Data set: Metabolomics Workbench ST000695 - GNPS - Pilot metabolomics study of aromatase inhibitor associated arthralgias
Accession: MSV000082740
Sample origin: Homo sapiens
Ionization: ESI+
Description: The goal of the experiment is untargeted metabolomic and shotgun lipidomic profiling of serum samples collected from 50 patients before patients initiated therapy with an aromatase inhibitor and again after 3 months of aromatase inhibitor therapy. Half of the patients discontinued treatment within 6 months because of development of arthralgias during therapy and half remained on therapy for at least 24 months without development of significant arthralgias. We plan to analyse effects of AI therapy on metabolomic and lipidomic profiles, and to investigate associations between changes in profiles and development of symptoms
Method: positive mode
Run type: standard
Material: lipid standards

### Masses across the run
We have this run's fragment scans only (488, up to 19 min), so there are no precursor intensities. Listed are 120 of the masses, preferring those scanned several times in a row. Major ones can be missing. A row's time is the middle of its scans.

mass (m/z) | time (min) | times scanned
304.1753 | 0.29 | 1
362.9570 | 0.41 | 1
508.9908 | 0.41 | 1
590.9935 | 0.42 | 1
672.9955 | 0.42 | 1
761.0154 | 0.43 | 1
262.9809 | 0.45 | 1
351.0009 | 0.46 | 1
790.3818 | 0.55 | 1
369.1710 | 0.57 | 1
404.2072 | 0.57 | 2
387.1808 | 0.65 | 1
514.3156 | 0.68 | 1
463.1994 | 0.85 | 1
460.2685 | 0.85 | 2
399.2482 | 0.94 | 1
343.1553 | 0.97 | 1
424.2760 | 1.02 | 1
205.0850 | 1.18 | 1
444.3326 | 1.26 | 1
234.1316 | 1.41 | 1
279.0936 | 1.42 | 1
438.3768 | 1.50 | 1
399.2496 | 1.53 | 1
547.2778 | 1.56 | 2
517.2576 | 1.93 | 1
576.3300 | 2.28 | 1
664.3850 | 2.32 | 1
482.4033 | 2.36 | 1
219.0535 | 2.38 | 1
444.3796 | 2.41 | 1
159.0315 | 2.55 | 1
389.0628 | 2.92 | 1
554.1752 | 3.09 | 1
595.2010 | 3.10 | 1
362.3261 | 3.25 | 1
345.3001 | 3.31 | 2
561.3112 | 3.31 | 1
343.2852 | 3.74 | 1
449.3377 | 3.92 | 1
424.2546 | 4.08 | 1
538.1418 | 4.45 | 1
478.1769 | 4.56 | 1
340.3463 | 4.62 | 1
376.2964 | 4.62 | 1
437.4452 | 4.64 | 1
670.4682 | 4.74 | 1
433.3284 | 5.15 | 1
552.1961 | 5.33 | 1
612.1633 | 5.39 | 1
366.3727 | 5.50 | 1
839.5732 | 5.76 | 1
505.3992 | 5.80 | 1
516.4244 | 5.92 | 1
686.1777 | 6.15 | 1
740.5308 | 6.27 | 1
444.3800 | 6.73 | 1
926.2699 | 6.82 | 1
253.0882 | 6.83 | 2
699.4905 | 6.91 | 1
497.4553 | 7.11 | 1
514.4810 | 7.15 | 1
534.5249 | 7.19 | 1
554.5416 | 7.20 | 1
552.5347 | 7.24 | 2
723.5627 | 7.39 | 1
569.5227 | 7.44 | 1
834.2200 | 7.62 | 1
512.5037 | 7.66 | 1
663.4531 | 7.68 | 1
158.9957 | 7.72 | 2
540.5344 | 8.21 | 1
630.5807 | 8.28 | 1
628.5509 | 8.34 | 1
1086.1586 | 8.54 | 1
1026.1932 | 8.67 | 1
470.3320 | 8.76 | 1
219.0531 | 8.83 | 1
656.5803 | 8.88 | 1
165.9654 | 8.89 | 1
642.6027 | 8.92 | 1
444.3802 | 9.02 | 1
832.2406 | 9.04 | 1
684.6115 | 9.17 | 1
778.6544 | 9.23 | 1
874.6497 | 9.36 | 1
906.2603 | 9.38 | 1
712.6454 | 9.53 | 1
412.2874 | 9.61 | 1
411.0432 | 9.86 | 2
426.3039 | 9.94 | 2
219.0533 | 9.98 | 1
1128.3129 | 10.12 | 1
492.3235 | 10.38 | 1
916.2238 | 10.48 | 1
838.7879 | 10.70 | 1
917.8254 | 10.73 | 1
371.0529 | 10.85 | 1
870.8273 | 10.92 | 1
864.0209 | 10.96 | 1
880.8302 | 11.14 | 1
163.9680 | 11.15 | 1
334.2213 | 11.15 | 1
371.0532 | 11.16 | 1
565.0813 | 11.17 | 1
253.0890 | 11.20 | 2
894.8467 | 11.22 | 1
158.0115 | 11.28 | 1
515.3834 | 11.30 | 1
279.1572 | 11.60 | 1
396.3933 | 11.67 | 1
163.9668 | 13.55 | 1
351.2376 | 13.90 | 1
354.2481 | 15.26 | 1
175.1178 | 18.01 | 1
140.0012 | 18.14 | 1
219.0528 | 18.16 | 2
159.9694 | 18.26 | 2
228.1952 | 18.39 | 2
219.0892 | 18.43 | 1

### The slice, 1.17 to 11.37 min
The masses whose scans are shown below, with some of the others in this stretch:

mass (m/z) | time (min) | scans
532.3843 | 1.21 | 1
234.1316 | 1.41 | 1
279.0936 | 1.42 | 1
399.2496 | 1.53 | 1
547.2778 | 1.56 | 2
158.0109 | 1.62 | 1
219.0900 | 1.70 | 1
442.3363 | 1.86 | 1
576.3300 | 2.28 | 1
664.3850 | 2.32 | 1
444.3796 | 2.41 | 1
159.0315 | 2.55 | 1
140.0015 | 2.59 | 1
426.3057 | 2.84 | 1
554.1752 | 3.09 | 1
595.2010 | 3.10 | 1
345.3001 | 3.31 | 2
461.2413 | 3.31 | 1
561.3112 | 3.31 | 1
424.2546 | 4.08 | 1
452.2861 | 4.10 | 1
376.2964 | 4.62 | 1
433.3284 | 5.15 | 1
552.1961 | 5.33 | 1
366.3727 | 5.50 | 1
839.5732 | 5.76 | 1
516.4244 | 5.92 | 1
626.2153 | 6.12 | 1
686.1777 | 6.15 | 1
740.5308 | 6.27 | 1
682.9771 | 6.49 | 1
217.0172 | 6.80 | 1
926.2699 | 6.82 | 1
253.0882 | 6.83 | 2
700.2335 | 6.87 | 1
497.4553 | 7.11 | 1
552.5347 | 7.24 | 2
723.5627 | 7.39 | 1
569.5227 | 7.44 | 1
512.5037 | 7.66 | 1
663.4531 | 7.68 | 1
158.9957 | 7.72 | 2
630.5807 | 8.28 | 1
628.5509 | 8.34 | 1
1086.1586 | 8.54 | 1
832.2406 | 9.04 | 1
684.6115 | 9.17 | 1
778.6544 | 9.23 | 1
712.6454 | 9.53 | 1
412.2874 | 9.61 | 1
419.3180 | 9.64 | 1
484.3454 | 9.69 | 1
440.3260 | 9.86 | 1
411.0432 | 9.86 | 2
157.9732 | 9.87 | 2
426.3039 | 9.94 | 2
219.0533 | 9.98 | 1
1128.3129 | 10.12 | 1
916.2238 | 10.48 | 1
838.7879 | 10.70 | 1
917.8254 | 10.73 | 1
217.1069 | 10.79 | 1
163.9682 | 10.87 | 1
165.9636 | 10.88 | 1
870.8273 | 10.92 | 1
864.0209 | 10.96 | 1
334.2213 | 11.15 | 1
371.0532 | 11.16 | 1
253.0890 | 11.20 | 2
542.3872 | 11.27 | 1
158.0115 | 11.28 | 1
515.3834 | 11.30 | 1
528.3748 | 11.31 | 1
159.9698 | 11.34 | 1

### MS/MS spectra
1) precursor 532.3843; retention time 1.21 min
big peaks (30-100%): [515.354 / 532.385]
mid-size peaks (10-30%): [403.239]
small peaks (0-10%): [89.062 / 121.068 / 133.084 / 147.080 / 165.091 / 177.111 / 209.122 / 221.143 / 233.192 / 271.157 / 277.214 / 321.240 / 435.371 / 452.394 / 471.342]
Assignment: Ion formula C28H54NO8+; adduct and structure open. Confidence 0.93.

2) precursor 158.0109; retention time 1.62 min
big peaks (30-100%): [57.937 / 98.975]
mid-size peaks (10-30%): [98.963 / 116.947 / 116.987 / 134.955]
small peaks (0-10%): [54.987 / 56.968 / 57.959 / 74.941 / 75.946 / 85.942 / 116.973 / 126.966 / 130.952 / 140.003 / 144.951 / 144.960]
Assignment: Reads as inorganic or metal-containing ion. Confidence 0.80.

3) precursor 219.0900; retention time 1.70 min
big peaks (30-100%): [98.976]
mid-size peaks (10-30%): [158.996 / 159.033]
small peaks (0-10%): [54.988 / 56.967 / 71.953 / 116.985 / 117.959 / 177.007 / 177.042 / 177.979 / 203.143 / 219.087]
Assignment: Reads as metal adduct ion. Confidence 0.71.

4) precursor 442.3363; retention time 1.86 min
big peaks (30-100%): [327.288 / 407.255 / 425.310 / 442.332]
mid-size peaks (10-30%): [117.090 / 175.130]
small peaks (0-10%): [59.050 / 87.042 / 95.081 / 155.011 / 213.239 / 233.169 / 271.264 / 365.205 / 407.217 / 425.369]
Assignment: Losses from the precursor: NH3 to 425.310. Small ions: 59.050 C3H7O+.

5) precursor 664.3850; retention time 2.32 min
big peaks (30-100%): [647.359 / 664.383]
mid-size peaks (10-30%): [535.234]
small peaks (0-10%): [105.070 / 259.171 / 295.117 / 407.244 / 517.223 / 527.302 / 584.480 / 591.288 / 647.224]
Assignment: Losses from the precursor: NH3 to 647.359.

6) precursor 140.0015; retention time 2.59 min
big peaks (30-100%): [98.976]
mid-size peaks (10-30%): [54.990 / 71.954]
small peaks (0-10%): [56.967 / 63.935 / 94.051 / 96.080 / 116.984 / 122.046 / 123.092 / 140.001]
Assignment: Reads as inorganic or metal-containing ion. Confidence 0.80.

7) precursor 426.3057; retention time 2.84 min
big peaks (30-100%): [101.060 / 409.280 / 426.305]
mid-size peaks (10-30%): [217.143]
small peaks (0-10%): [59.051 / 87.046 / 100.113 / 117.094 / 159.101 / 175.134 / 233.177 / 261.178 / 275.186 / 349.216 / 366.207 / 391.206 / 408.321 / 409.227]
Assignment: Losses from the precursor: NH3 to 409.280. Assigned ions: 409.280 C20H41O8+, 217.143 C11H21O4+, 159.101 C8H15O3+, 101.060 C5H9O2+. Ion formula probably C20H44NO8+. Confidence 0.57.
Possible structures for C20H40O8 [M+NH4]+ (probability): CC(=O)OCC(C)OCC(C)OCC(C)OCC(C)OCC(C)OCC(C)O (in silico) (0.11); none of these (0.89)

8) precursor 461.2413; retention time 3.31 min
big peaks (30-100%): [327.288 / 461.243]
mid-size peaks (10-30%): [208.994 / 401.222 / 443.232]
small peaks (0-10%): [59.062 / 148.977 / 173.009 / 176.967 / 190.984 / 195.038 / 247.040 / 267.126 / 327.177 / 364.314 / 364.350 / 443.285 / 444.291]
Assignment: Losses from the precursor: H2O to 443.232, C2H4O2 to 401.222. Small ions: 59.062 C2H7N2+.

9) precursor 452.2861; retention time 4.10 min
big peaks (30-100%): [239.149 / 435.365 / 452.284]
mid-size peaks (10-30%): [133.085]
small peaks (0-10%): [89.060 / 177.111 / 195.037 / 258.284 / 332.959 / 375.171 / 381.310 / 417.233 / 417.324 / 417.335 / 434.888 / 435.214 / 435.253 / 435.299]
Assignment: Small ions: 89.060 C4H9O2+. Commonly read as 89.060 (polyethylene glycol unit), though other structures fit.

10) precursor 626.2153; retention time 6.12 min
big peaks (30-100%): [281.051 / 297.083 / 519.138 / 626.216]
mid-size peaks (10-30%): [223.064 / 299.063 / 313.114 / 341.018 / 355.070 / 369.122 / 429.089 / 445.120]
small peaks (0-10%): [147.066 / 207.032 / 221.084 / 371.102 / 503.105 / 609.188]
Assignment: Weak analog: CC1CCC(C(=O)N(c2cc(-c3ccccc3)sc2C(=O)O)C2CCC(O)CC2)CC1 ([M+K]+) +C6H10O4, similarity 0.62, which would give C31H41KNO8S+.

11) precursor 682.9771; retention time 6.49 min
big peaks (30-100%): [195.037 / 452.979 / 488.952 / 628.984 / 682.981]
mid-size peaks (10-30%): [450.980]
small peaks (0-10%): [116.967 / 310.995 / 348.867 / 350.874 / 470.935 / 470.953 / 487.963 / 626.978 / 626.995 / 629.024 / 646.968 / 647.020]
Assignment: Reads as inorganic or metal-containing ion. Confidence 0.80.

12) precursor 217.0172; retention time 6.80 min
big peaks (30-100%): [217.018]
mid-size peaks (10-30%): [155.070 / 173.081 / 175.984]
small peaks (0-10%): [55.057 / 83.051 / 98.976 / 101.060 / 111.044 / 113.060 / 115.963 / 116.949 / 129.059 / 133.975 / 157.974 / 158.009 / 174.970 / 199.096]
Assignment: Small ions: 83.051 C5H7O+.

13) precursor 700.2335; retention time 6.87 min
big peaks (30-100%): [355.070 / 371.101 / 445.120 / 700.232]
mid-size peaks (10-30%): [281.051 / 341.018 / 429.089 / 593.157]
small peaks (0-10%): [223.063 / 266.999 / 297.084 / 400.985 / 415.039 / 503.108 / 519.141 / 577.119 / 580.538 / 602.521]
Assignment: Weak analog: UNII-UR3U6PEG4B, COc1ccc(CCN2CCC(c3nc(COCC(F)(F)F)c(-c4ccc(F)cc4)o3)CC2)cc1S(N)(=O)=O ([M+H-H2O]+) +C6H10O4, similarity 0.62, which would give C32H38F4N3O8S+.

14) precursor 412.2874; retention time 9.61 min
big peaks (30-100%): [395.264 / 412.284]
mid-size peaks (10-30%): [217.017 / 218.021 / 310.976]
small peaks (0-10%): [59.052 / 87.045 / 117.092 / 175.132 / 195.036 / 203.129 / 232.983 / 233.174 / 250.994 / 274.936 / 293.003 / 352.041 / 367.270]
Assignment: Losses from the precursor: NH3 to 395.264. Small ions: 117.092 C6H13O2+, 87.045 C4H7O2+.

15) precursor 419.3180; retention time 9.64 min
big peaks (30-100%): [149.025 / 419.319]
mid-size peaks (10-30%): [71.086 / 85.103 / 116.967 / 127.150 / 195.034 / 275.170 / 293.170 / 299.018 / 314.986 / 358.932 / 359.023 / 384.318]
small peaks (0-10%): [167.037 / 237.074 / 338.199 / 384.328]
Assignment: Ion formula C26H43O4+; adduct and structure open. This scan alone may not settle the call.

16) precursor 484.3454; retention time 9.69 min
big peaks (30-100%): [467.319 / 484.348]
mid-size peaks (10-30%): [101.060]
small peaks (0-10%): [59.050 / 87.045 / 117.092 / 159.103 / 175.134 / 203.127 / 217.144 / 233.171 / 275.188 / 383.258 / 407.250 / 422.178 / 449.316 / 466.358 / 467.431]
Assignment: Losses from the precursor: NH3 to 467.319. Candidate ion formulas, none certain: C30H46NO4+, score 0.11.

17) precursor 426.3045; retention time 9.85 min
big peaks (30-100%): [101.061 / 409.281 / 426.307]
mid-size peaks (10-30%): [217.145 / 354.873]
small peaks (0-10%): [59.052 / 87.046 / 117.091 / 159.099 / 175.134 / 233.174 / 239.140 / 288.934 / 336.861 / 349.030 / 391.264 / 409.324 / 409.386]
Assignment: Losses from the precursor: NH3 to 409.281. Fragments: 409.281 C20H41O8+, 217.145 C11H21O4+, 101.061 C5H9O2+. Ion formula probably C20H44NO8+. Confidence 0.57.
Possible structures for C20H40O8 [M+NH4]+ (probability): CC(=O)OCC(C)OCC(C)OCC(C)OCC(C)OCC(C)OCC(C)O (in silico) (0.11); none of these (0.89)

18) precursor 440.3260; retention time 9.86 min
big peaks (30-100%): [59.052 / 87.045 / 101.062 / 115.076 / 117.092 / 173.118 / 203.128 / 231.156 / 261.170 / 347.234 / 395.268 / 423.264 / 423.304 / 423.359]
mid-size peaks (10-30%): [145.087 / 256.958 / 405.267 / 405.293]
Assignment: Losses from the precursor: C2H7N to 395.268. Small ions: 87.045 C4H7O2+.

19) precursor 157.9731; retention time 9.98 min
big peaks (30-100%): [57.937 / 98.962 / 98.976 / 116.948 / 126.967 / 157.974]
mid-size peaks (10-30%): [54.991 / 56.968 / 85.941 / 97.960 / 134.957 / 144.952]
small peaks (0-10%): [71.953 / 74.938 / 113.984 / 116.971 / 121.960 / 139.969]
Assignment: Reads as inorganic or metal-containing ion. Confidence 0.80.

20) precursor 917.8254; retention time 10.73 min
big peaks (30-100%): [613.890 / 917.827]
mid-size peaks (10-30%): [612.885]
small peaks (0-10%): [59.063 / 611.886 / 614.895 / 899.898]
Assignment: Ion formula C57H109N2O6+; adduct and structure open. This ion alone may not settle the call.

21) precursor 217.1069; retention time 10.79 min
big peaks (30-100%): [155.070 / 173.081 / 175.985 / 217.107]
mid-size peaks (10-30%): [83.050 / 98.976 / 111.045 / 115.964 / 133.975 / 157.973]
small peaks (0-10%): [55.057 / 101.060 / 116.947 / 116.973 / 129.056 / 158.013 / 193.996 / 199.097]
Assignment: Losses from the precursor: H2O to 199.097. Assigned product ions: 173.081 C8H13O4+, 155.070 C8H11O3+, 111.045 C6H7O2+, 83.050 C5H7O+. Ion formula C10H17O5+; adduct and structure open. Confidence 0.93.

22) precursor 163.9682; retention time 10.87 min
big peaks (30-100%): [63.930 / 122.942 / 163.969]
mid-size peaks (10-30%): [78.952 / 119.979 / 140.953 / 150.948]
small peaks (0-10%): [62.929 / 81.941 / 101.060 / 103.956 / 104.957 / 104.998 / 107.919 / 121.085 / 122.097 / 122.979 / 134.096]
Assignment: Reads as inorganic or metal-containing ion. Confidence 0.80.

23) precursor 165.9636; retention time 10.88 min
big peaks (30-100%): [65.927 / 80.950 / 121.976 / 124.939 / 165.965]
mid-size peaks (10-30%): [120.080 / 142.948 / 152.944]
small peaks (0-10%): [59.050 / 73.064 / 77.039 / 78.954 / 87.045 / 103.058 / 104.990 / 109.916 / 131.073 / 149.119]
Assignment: Reads as inorganic or metal-containing ion. Confidence 0.80.

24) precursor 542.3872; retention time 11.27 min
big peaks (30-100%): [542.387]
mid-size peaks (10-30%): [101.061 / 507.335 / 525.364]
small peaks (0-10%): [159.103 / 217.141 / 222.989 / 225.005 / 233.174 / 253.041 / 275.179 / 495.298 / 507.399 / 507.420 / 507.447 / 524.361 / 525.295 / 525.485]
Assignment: Losses from the precursor: NH3 to 525.364.

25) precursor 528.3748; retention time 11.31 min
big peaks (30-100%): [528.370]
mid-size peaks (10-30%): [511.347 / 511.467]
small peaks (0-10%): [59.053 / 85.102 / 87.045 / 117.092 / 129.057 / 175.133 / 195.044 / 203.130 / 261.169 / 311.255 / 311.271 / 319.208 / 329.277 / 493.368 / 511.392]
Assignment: Losses from the precursor: NH3 to 511.347. Small ions: 117.092 C6H13O2+, 87.045 C4H7O2+, 85.102 C6H13+.

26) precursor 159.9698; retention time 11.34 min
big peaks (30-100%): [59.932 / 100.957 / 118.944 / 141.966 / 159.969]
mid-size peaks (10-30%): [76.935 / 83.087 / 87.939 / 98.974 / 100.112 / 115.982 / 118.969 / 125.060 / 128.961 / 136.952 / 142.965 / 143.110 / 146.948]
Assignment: Reads as inorganic or metal-containing ion. Confidence 0.80.

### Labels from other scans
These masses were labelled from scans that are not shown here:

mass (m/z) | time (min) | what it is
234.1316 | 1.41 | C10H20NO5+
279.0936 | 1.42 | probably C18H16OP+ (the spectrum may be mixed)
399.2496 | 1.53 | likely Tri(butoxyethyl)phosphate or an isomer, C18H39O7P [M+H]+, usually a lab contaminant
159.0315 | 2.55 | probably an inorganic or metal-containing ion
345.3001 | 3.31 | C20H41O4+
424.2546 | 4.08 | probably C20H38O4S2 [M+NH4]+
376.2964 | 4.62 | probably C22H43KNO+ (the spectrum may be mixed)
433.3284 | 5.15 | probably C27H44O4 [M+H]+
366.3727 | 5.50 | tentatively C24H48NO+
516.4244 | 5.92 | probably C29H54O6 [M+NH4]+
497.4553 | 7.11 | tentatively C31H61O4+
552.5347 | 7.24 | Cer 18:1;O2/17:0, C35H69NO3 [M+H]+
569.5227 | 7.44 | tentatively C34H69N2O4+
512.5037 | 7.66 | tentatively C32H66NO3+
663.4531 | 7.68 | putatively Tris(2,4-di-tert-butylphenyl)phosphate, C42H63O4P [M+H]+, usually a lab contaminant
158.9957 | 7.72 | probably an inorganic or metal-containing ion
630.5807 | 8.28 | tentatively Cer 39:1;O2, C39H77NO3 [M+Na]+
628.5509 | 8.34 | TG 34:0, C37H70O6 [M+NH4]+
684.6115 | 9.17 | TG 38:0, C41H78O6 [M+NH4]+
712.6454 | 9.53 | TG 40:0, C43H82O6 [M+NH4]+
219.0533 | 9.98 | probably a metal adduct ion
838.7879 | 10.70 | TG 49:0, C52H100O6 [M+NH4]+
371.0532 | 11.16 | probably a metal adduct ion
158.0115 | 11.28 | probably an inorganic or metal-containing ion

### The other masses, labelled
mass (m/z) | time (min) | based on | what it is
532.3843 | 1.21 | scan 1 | C28H54NO8+
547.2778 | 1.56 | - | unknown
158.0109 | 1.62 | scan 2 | probably an inorganic or metal-containing ion
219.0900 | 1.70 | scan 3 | probably a metal adduct ion
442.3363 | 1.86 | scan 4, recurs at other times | unknown (perhaps background, or a peak's tail)
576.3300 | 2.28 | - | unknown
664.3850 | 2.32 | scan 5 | unknown
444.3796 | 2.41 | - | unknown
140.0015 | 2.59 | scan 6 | probably an inorganic or metal-containing ion
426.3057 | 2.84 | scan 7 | tentatively C20H44NO8+
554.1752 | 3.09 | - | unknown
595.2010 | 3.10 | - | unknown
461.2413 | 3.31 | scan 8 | unknown
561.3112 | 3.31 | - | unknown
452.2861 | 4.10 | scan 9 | unknown
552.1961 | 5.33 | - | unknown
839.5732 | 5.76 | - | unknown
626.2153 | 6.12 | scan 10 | unknown
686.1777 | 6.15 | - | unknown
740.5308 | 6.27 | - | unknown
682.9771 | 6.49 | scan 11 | probably an inorganic or metal-containing ion
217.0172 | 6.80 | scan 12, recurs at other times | unknown (perhaps background, or a peak's tail)
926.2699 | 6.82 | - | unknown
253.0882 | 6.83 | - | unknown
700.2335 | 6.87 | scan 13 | unknown
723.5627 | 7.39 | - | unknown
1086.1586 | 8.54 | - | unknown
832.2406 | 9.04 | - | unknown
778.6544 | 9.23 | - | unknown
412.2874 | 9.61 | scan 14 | unknown
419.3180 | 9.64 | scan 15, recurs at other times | probably C26H43O4+ (perhaps background, or a peak's tail)
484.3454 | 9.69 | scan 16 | unknown
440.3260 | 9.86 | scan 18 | unknown
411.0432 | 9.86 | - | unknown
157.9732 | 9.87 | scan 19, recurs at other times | probably an inorganic or metal-containing ion (perhaps background, or a peak's tail)
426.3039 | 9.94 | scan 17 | tentatively C20H44NO8+
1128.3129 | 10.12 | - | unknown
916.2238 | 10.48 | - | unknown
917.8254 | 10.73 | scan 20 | probably C57H109N2O6+
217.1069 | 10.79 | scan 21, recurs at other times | C10H17O5+ (perhaps background, or a peak's tail)
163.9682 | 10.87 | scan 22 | probably an inorganic or metal-containing ion
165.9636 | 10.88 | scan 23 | probably an inorganic or metal-containing ion
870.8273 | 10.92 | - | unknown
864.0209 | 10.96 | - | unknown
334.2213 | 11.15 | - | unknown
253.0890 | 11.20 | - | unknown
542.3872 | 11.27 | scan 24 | unknown
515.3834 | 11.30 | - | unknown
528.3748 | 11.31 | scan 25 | unknown
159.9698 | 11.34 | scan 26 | probably an inorganic or metal-containing ion